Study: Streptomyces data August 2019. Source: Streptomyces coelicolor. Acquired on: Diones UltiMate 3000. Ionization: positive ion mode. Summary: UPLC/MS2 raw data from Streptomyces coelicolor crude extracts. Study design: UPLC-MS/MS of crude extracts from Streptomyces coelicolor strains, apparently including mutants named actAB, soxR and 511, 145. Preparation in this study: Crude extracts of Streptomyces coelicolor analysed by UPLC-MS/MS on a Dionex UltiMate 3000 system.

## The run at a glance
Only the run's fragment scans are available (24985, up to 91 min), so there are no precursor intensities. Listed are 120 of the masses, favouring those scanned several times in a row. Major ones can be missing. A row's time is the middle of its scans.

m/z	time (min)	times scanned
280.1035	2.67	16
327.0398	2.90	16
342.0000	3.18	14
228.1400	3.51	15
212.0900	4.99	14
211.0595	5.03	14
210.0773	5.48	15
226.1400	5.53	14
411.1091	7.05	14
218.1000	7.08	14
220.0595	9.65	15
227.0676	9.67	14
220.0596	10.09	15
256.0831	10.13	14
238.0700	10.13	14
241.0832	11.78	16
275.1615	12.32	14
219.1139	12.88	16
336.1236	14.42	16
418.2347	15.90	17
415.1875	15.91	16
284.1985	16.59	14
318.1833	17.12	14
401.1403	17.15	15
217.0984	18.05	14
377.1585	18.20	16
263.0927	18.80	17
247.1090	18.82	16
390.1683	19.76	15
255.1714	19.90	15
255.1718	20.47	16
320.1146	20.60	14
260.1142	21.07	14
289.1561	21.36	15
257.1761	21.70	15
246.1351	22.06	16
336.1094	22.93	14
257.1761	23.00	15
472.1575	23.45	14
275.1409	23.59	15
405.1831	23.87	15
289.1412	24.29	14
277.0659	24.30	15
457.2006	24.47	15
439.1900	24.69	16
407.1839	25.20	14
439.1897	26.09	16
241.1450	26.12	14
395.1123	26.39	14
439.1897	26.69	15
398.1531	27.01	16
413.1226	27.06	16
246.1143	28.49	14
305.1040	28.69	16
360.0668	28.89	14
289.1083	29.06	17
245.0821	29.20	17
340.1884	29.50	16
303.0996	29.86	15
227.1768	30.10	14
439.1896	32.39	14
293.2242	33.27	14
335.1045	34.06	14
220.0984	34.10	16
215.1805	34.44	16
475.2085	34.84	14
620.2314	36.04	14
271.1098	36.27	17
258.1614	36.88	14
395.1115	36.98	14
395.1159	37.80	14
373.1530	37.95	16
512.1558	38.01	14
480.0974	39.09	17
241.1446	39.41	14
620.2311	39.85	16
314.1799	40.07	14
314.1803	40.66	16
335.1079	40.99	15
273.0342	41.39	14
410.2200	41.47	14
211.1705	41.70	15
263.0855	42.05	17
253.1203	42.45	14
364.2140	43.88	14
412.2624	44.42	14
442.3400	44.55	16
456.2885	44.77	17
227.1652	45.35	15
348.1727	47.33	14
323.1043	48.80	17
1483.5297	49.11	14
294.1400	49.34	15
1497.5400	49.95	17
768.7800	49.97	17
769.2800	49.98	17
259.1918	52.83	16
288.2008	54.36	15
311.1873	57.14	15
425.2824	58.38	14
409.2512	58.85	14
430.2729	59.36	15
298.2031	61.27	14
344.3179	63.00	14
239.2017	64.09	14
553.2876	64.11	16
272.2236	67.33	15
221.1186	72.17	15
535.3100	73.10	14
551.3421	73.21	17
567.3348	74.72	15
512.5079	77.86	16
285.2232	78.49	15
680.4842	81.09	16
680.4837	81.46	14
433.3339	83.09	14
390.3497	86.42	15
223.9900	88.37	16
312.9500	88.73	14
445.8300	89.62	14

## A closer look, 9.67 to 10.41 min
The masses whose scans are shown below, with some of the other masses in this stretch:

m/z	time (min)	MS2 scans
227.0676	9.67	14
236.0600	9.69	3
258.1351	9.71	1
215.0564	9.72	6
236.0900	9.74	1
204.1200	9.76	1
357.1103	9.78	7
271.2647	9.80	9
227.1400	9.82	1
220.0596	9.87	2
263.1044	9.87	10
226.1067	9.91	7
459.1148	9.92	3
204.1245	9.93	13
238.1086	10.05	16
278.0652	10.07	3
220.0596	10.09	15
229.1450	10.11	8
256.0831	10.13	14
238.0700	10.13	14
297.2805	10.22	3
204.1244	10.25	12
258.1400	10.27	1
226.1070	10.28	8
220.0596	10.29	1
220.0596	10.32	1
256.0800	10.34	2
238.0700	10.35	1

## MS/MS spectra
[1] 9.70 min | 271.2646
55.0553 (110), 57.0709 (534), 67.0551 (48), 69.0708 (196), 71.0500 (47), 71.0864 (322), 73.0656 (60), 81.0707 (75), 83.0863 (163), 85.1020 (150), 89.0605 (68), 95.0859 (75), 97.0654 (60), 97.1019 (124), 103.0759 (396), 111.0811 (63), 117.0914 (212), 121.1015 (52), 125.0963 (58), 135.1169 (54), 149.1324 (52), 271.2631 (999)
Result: C17H35O2+; most likely C17H34O2 as [M+H]+. No structure assigned. Likely class: Fatty Acyls.
Ranked candidates for C17H34O2 [M+H]+:
  Methyl hexadecanoate, CCCCCCCCCCCCCCCC(=O)OC (0.38)
  none of these (0.62)
Annotated peaks:
  271.2631 precursor
  149.1324 C11H17+
  135.1169 C10H15+
  125.0963 C8H13O+
  121.1015 C9H13+
  117.0914 C6H13O2+
  111.0811 C7H11O+
  103.0759 C5H11O2+
  97.1019 C7H13+
  97.0654 C6H9O+
  95.0859 C7H11+
  85.1020 C6H13+
  83.0863 C6H11+
  81.0707 C6H9+
  73.0656 C4H9O+
  71.0864 C5H11+
  71.0500 C4H7O+
  69.0708 C5H9+
  67.0551 C5H7+
  57.0709 C4H9+
  55.0553 C4H7+

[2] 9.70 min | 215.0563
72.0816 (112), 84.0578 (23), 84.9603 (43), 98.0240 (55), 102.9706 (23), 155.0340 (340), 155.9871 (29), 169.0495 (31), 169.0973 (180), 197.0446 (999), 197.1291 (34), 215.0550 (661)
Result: C9H11O6+; most likely C9H10O6 as [M+H]+. No structure assigned.
Annotated peaks:
  215.0550 precursor
  197.0446 C9H9O5+ (loss of H2O)
  155.0340 C7H7O4+ (loss of C2H4O2)

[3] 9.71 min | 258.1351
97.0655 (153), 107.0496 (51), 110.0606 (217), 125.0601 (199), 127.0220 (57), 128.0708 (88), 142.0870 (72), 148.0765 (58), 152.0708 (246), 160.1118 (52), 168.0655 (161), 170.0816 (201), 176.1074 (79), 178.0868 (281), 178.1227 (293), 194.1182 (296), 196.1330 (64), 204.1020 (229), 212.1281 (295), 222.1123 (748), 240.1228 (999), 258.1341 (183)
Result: C12H20NO5+; most likely C12H19NO5 as [M+H]+. No structure assigned.
Annotated peaks:
  258.1341 precursor
  240.1228 C12H18NO4+ (loss of H2O)
  222.1123 C12H16NO3+ (loss of 2 H2O)
  212.1281 C11H18NO3+ (loss of CH2O2)
  204.1020 C12H14NO2+ (loss of 3 H2O)
  196.1330 C11H18NO2+ (loss of CH2O3)
  194.1182 C11H16NO2+ (loss of CH2O2 + H2O)
  178.1227 C11H16NO+ (loss of CH4O4)
  178.0868 C10H12NO2+
  176.1074 C11H14NO+
  170.0816 C8H12NO3+ (loss of C4H8O2)
  168.0655 C8H10NO3+ (loss of C4H10O2)
  160.1118 C11H14N+
  152.0708 C8H10NO2+
  148.0765 C9H10NO+
  142.0870 C7H12NO2+
  128.0708 C6H10NO2+
  125.0601 C7H9O2+
  110.0606 C6H8NO+
  107.0496 C7H7O+
  97.0655 C6H9O+

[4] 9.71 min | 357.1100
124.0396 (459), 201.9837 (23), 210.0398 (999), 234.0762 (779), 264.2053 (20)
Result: Ranked ion formulas (unconfirmed): C18H17N2O6+ 0.71. If right, neutral C18H16N2O6, [M+H]+. If C18H17N2O6+: assigned product ions: 234.0762 C12H12NO4+, 210.0398 C9H8NO5+, 124.0396 C6H6NO2+. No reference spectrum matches.

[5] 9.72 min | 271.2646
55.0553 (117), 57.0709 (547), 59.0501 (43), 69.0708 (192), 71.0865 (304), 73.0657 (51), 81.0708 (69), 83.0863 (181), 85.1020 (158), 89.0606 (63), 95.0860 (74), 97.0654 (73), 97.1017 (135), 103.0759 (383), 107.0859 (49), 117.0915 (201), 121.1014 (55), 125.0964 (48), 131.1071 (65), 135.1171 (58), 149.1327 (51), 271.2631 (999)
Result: C17H35O2+; most likely C17H34O2 as [M+H]+. No structure assigned. Likely class: Fatty Acyls.
Ranked candidates for C17H34O2 [M+H]+:
  Methyl hexadecanoate, CCCCCCCCCCCCCCCC(=O)OC (0.38)
  none of these (0.62)
Annotated peaks:
  271.2631 precursor
  149.1327 C11H17+
  135.1171 C10H15+
  131.1071 C7H15O2+
  125.0964 C8H13O+
  121.1014 C9H13+
  117.0915 C6H13O2+
  107.0859 C8H11+
  103.0759 C5H11O2+
  97.1017 C7H13+
  97.0654 C6H9O+
  95.0860 C7H11+
  85.1020 C6H13+
  83.0863 C6H11+
  81.0708 C6H9+
  73.0657 C4H9O+
  71.0865 C5H11+
  69.0708 C5H9+
  59.0501 C3H7O+
  57.0709 C4H9+
  55.0553 C4H7+

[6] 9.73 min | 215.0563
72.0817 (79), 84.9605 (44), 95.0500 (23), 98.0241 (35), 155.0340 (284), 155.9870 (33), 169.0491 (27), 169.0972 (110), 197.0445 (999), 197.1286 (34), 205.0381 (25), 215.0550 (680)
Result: C9H11O6+; most likely C9H10O6 as [M+H]+. No structure assigned.
Annotated peaks:
  215.0550 precursor
  197.0445 C9H9O5+ (loss of H2O)
  155.0340 C7H7O4+ (loss of C2H4O2)

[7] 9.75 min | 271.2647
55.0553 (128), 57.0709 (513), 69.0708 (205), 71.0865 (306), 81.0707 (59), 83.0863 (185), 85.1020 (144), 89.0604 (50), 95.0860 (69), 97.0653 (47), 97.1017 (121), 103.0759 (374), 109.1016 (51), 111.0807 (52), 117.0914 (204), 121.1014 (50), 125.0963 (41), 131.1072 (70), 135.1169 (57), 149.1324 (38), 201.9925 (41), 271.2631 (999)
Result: C17H35O2+; most likely C17H34O2 as [M+H]+. No structure assigned. Likely class: Fatty Acyls.
Ranked candidates for C17H34O2 [M+H]+:
  Methyl hexadecanoate, CCCCCCCCCCCCCCCC(=O)OC (0.38)
  none of these (0.62)
Annotated peaks:
  271.2631 precursor
  149.1324 C11H17+
  135.1169 C10H15+
  131.1072 C7H15O2+
  125.0963 C8H13O+
  121.1014 C9H13+
  117.0914 C6H13O2+
  111.0807 C7H11O+
  109.1016 C8H13+
  103.0759 C5H11O2+
  97.1017 C7H13+
  97.0653 C6H9O+
  95.0860 C7H11+
  85.1020 C6H13+
  83.0863 C6H11+
  81.0707 C6H9+
  71.0865 C5H11+
  69.0708 C5H9+
  57.0709 C4H9+
  55.0553 C4H7+

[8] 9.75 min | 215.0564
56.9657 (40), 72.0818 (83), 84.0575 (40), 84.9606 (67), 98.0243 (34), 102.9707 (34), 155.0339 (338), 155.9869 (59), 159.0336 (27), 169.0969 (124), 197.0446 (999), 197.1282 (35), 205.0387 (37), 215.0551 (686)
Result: C9H11O6+; most likely C9H10O6 as [M+H]+. No structure assigned.
Annotated peaks:
  215.0551 precursor
  197.0446 C9H9O5+ (loss of H2O)
  155.0339 C7H7O4+ (loss of C2H4O2)

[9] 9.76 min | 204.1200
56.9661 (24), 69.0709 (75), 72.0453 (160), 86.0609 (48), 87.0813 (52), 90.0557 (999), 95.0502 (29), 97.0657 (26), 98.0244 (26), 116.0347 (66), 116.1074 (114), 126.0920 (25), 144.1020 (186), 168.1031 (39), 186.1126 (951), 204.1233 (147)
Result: No confident formula. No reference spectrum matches.

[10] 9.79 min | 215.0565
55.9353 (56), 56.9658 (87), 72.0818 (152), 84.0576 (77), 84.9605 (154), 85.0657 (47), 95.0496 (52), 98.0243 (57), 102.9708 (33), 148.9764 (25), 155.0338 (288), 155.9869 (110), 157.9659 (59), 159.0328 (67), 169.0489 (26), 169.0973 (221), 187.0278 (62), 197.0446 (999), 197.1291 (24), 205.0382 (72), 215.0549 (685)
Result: C9H11O6+; most likely C9H10O6 as [M+H]+. No structure assigned.
Annotated peaks:
  215.0549 precursor
  197.0446 C9H9O5+ (loss of H2O)
  155.0338 C7H7O4+ (loss of C2H4O2)
  95.0496 C6H7O+
  85.0657 C5H9O+

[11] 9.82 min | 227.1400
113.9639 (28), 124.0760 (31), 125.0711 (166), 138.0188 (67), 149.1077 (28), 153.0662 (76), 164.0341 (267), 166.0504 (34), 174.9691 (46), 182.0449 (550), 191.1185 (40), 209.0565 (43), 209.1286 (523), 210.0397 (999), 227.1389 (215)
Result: C11H19N2O3+; most likely C11H18N2O3 as [M+H]+. No structure assigned. Some main peaks are unassigned, so the spectrum may be mixed.

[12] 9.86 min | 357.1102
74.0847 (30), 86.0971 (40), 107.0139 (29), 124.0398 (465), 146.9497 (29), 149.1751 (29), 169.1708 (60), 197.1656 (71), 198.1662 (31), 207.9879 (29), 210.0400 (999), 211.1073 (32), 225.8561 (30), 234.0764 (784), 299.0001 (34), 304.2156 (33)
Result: Ranked ion formulas (unconfirmed): C18H17N2O6+ 0.69. If right, neutral C18H16N2O6, [M+H]+. If C18H17N2O6+: assigned ions: 234.0764 C12H12NO4+, 210.0400 C9H8NO5+, 124.0398 C6H6NO2+. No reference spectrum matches.

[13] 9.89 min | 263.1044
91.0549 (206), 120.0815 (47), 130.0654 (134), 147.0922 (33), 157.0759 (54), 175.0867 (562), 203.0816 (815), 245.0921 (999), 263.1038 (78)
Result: [M+H]+ of C13H14N2O4; a weak lead is O=C(O)CC1NC(=O)C(Cc2ccccc2)NC1=O or something close to it. Likely class: Carboxylic acids and derivatives.
Annotated peaks:
  263.1038 precursor
  245.0921 C13H13N2O3+ (loss of H2O)
  203.0816 C11H11N2O2+ (loss of C2H4O2)
  175.0867 C10H11N2O+ (loss of C3H4O3)
  157.0759 C10H9N2+
  130.0654 C9H8N+
  120.0815 C8H10N+
  91.0549 C7H7+

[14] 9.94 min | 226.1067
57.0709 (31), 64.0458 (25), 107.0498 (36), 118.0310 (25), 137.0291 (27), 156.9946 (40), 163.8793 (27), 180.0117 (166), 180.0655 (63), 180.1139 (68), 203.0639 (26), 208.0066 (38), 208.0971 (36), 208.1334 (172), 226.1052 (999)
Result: The ion is C9H17NNaO4+. Another ion of the same compound would help confirm this.

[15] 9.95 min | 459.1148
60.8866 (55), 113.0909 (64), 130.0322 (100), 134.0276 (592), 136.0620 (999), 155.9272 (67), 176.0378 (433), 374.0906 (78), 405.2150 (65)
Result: C16H23N6O6S2+; most likely C16H22N6O6S2 as [M+H]+. No structure assigned.
Ranked candidates for C16H22N6O6S2 [M+H]+:
  CC(=O)NC(CCSSCC1OC(n2cnc3c(N)ncnc32)C(O)C1O)C(=O)O (in silico) (0.12)
  CC(=O)NC(CSCSCC1OC(n2cnc3c(N)ncnc32)C(O)C1O)C(=O)O (in silico) (0.08)
  none of these (0.80)
Annotated peaks:
  176.0378 C6H10NO3S+
  136.0620 C5H6N5+
  134.0276 C4H8NO2S+
  130.0322 C5H8NOS+

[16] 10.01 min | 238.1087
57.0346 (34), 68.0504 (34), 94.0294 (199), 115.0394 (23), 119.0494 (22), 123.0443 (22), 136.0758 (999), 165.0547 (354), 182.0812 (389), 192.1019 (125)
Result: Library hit: CCC(=O)NC(Cc1ccc(O)cc1)C(=O)O; C12H15NO4; [M+H]+.
Annotated peaks:
  192.1019 C11H14NO2+ (loss of CH2O2)
  182.0812 C9H12NO3+ (*NC(Cc1ccc(O)cc1)C(=O)O)
  165.0547 C9H9O3+ (*C(Cc1ccc(O)cc1)C(=O)O)
  136.0758 C8H10NO+ tyrosine immonium
  123.0443 C7H7O2+
  119.0494 C8H7O+
  115.0394 C5H7O3+
  94.0294 C5H4NO+
  68.0504 C4H6N+
  57.0346 C3H5O+

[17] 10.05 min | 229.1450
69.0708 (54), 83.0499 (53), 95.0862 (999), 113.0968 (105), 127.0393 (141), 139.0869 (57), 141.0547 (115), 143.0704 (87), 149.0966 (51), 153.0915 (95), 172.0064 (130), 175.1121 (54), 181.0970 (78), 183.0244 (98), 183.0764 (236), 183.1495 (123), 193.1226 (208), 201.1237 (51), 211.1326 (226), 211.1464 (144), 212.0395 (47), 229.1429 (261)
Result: C12H21O4+; most likely C12H20O4 as [M+H]+. No structure assigned.
Annotated peaks:
  229.1429 precursor
  211.1326 C12H19O3+ (loss of H2O)
  193.1226 C12H17O2+ (loss of 2 H2O)
  175.1121 C12H15O+ (loss of 3 H2O)
  153.0915 C9H13O2+ (loss of C3H8O2)
  149.0966 C10H13O+
  143.0704 C7H11O3+ (loss of C5H10O)
  141.0547 C7H9O3+ (loss of C5H12O)
  127.0393 C6H7O3+
  113.0968 C7H13O+
  95.0862 C7H11+
  83.0499 C5H7O+
  69.0708 C5H9+

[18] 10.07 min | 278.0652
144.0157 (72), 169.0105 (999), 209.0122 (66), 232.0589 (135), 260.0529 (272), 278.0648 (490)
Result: C11H13NNaO6+; most likely C11H13NO6 as [M+Na]+. No structure assigned.
Annotated peaks:
  278.0648 precursor
  260.0529 C11H11NNaO5+ (loss of H2O)
  232.0589 C10H11NNaO4+ (loss of CH2O2)
  169.0105 C5H6NaO5+

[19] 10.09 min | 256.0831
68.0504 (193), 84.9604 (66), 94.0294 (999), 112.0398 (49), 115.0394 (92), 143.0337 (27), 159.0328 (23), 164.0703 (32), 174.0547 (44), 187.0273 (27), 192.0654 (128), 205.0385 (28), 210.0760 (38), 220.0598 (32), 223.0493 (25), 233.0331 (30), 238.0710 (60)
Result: Elutes with scan 18, and the two masses fit one molecule, C11H13NO6, as [M+Na]+ there and [M+H]+ here. That would make the ion C11H14NO6+.
Annotated peaks:
  238.0710 C11H12NO5+ (loss of H2O)
  192.0654 C10H10NO3+ (loss of CH2O2 + H2O)
  174.0547 C10H8NO2+
  115.0394 C5H7O3+
  112.0398 C5H6NO2+
  94.0294 C5H4NO+
  68.0504 C4H6N+

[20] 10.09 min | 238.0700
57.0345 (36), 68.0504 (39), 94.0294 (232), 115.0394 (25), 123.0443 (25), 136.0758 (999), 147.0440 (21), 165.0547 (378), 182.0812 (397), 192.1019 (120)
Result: Tentative composition C11H12NO5+.
Annotated peaks:
  182.0812 C9H12NO3+ (loss of C2O2)
  165.0547 C9H9O3+ (loss of C2H3NO2)
  136.0758 C8H10NO+
  94.0294 C5H4NO+

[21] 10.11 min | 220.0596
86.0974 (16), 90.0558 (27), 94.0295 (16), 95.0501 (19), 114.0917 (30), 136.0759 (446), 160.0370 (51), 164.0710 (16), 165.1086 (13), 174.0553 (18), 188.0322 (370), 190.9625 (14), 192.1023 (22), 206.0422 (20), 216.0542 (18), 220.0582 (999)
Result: C9H11NNaO4+; most likely C9H11NO4 as [M+Na]+. No structure assigned.
Annotated peaks:
  220.0582 precursor
  206.0422 C8H9NNaO4+ (loss of CH2)
  188.0322 C8H7NNaO3+ (loss of CH4O)
  160.0370 C7H7NNaO2+ (loss of C2H4O2)
  136.0759 C8H10NO+ (loss of CHNaO3)
  95.0501 C6H7O+
  90.0558 C3H8NO2+

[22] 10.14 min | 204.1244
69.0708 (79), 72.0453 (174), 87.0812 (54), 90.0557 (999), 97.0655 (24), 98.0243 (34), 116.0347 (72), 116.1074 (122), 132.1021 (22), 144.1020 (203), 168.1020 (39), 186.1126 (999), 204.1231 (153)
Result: The ion is C9H18NO4+. Likely class: Carboxylic acids and derivatives.
Annotated peaks:
  204.1231 precursor
  186.1126 C9H16NO3+ (loss of H2O)
  144.1020 C7H14NO2+ (loss of C2H4O2)
  116.1074 C6H14NO+ (loss of C3H4O3)
  116.0347 C4H6NO3+ (loss of C5H12O)
  90.0557 C3H8NO2+
  87.0812 C5H11O+
  72.0453 C3H6NO+
  69.0708 C5H9+

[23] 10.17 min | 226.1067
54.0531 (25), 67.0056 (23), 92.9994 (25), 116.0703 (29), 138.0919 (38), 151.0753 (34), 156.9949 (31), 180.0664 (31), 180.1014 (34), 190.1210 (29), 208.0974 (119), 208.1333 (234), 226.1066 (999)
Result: The ion is C9H17NNaO4+. Another ion of the same compound would help confirm this.

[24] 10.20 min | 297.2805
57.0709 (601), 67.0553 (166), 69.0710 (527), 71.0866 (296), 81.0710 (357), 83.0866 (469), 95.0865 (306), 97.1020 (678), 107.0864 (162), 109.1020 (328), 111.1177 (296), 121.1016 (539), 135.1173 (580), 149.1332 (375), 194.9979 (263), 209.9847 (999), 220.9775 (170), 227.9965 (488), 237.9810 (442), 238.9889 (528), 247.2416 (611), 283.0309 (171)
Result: The ion is C19H37O2+. Likely class: Fatty Acyls.
Annotated peaks:
  247.2416 C18H31+
  149.1332 C11H17+
  135.1173 C10H15+
  121.1016 C9H13+
  111.1177 C8H15+
  109.1020 C8H13+
  107.0864 C8H11+
  97.1020 C7H13+
  95.0865 C7H11+
  83.0866 C6H11+
  81.0710 C6H9+
  71.0866 C5H11+
  69.0710 C5H9+
  67.0553 C5H7+
  57.0709 C4H9+

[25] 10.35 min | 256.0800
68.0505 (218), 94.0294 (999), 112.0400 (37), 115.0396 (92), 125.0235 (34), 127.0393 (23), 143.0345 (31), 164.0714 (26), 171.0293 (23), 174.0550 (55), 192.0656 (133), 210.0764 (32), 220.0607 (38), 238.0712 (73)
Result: Low-mass fragments fit 115.0396 C5H7O3+, 94.0294 C5H4NO+, 68.0505 C4H6N+. Ranked ion formulas (unconfirmed): C9H15NNaO6+ 0.28. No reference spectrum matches.

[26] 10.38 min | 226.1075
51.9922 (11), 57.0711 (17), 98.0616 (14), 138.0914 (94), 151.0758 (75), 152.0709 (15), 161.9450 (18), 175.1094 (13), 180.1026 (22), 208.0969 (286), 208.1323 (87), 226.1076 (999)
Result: C11H16NO4+; most likely C11H15NO4 as [M+H]+. No structure assigned.
Annotated peaks:
  226.1076 precursor
  208.0969 C11H14NO3+ (loss of H2O)
  180.1026 C10H14NO2+ (loss of CH2O2)
  152.0709 C8H10NO2+ (loss of C3H6O2)
  151.0758 C9H11O2+ (loss of C2H5NO2)
  138.0914 C8H12NO+ (loss of C3H4O3)

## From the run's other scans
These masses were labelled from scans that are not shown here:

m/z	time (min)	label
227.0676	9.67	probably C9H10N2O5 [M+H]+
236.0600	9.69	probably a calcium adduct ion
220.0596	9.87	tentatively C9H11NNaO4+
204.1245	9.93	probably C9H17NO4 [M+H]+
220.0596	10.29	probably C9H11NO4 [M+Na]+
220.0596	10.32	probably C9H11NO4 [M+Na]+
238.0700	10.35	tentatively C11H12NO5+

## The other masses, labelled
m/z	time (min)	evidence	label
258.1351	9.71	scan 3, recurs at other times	probably C12H19NO5 [M+H]+ (perhaps background, or a peak's tail)
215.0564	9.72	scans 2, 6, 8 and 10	probably C9H10O6 [M+H]+
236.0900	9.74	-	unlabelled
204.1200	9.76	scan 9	unlabelled
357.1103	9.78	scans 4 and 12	unlabelled
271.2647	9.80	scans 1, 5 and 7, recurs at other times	probably C17H34O2 [M+H]+ (perhaps background, or a peak's tail)
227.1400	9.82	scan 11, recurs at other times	probably C11H18N2O3 [M+H]+ (the spectrum may be mixed) (perhaps background, or a peak's tail)
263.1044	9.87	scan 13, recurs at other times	tentatively O=C(O)CC1NC(=O)C(Cc2ccccc2)NC1=O or an isomer, C13H14N2O4 [M+H]+ (perhaps background, or a peak's tail)
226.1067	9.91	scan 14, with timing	probably [M+Na]+ of the molecule that gives 204.1245 (C9H17NO4)
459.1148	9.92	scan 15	probably C16H22N6O6S2 [M+H]+
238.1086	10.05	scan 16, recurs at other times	putatively CCC(=O)NC(Cc1ccc(O)cc1)C(=O)O, C12H15NO4 [M+H]+ (perhaps background, or a peak's tail)
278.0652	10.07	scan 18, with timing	probably [M+Na]+ of the molecule that gives 256.0831 (C11H13NO6)
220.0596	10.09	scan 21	probably C9H11NO4 [M+Na]+
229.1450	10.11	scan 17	probably C12H20O4 [M+H]+
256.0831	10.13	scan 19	probably C11H13NO6 [M+H]+
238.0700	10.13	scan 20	tentatively C11H12NO5+
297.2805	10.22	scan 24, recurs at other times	C19H37O2+ (perhaps background, or a peak's tail)
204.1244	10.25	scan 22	C9H18NO4+
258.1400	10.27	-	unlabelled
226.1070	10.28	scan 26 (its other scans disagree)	probably C11H15NO4 [M+H]+
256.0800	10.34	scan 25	unlabelled

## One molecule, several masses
- At 9.93 min, 2 masses probably come from one molecule, C9H17NO4: 204.1245 [M+H]+ and 226.1067 [M+Na]+.
- At 10.13 min, 2 masses probably come from one molecule, C11H13NO6: 256.0831 [M+H]+ and 278.0652 [M+Na]+.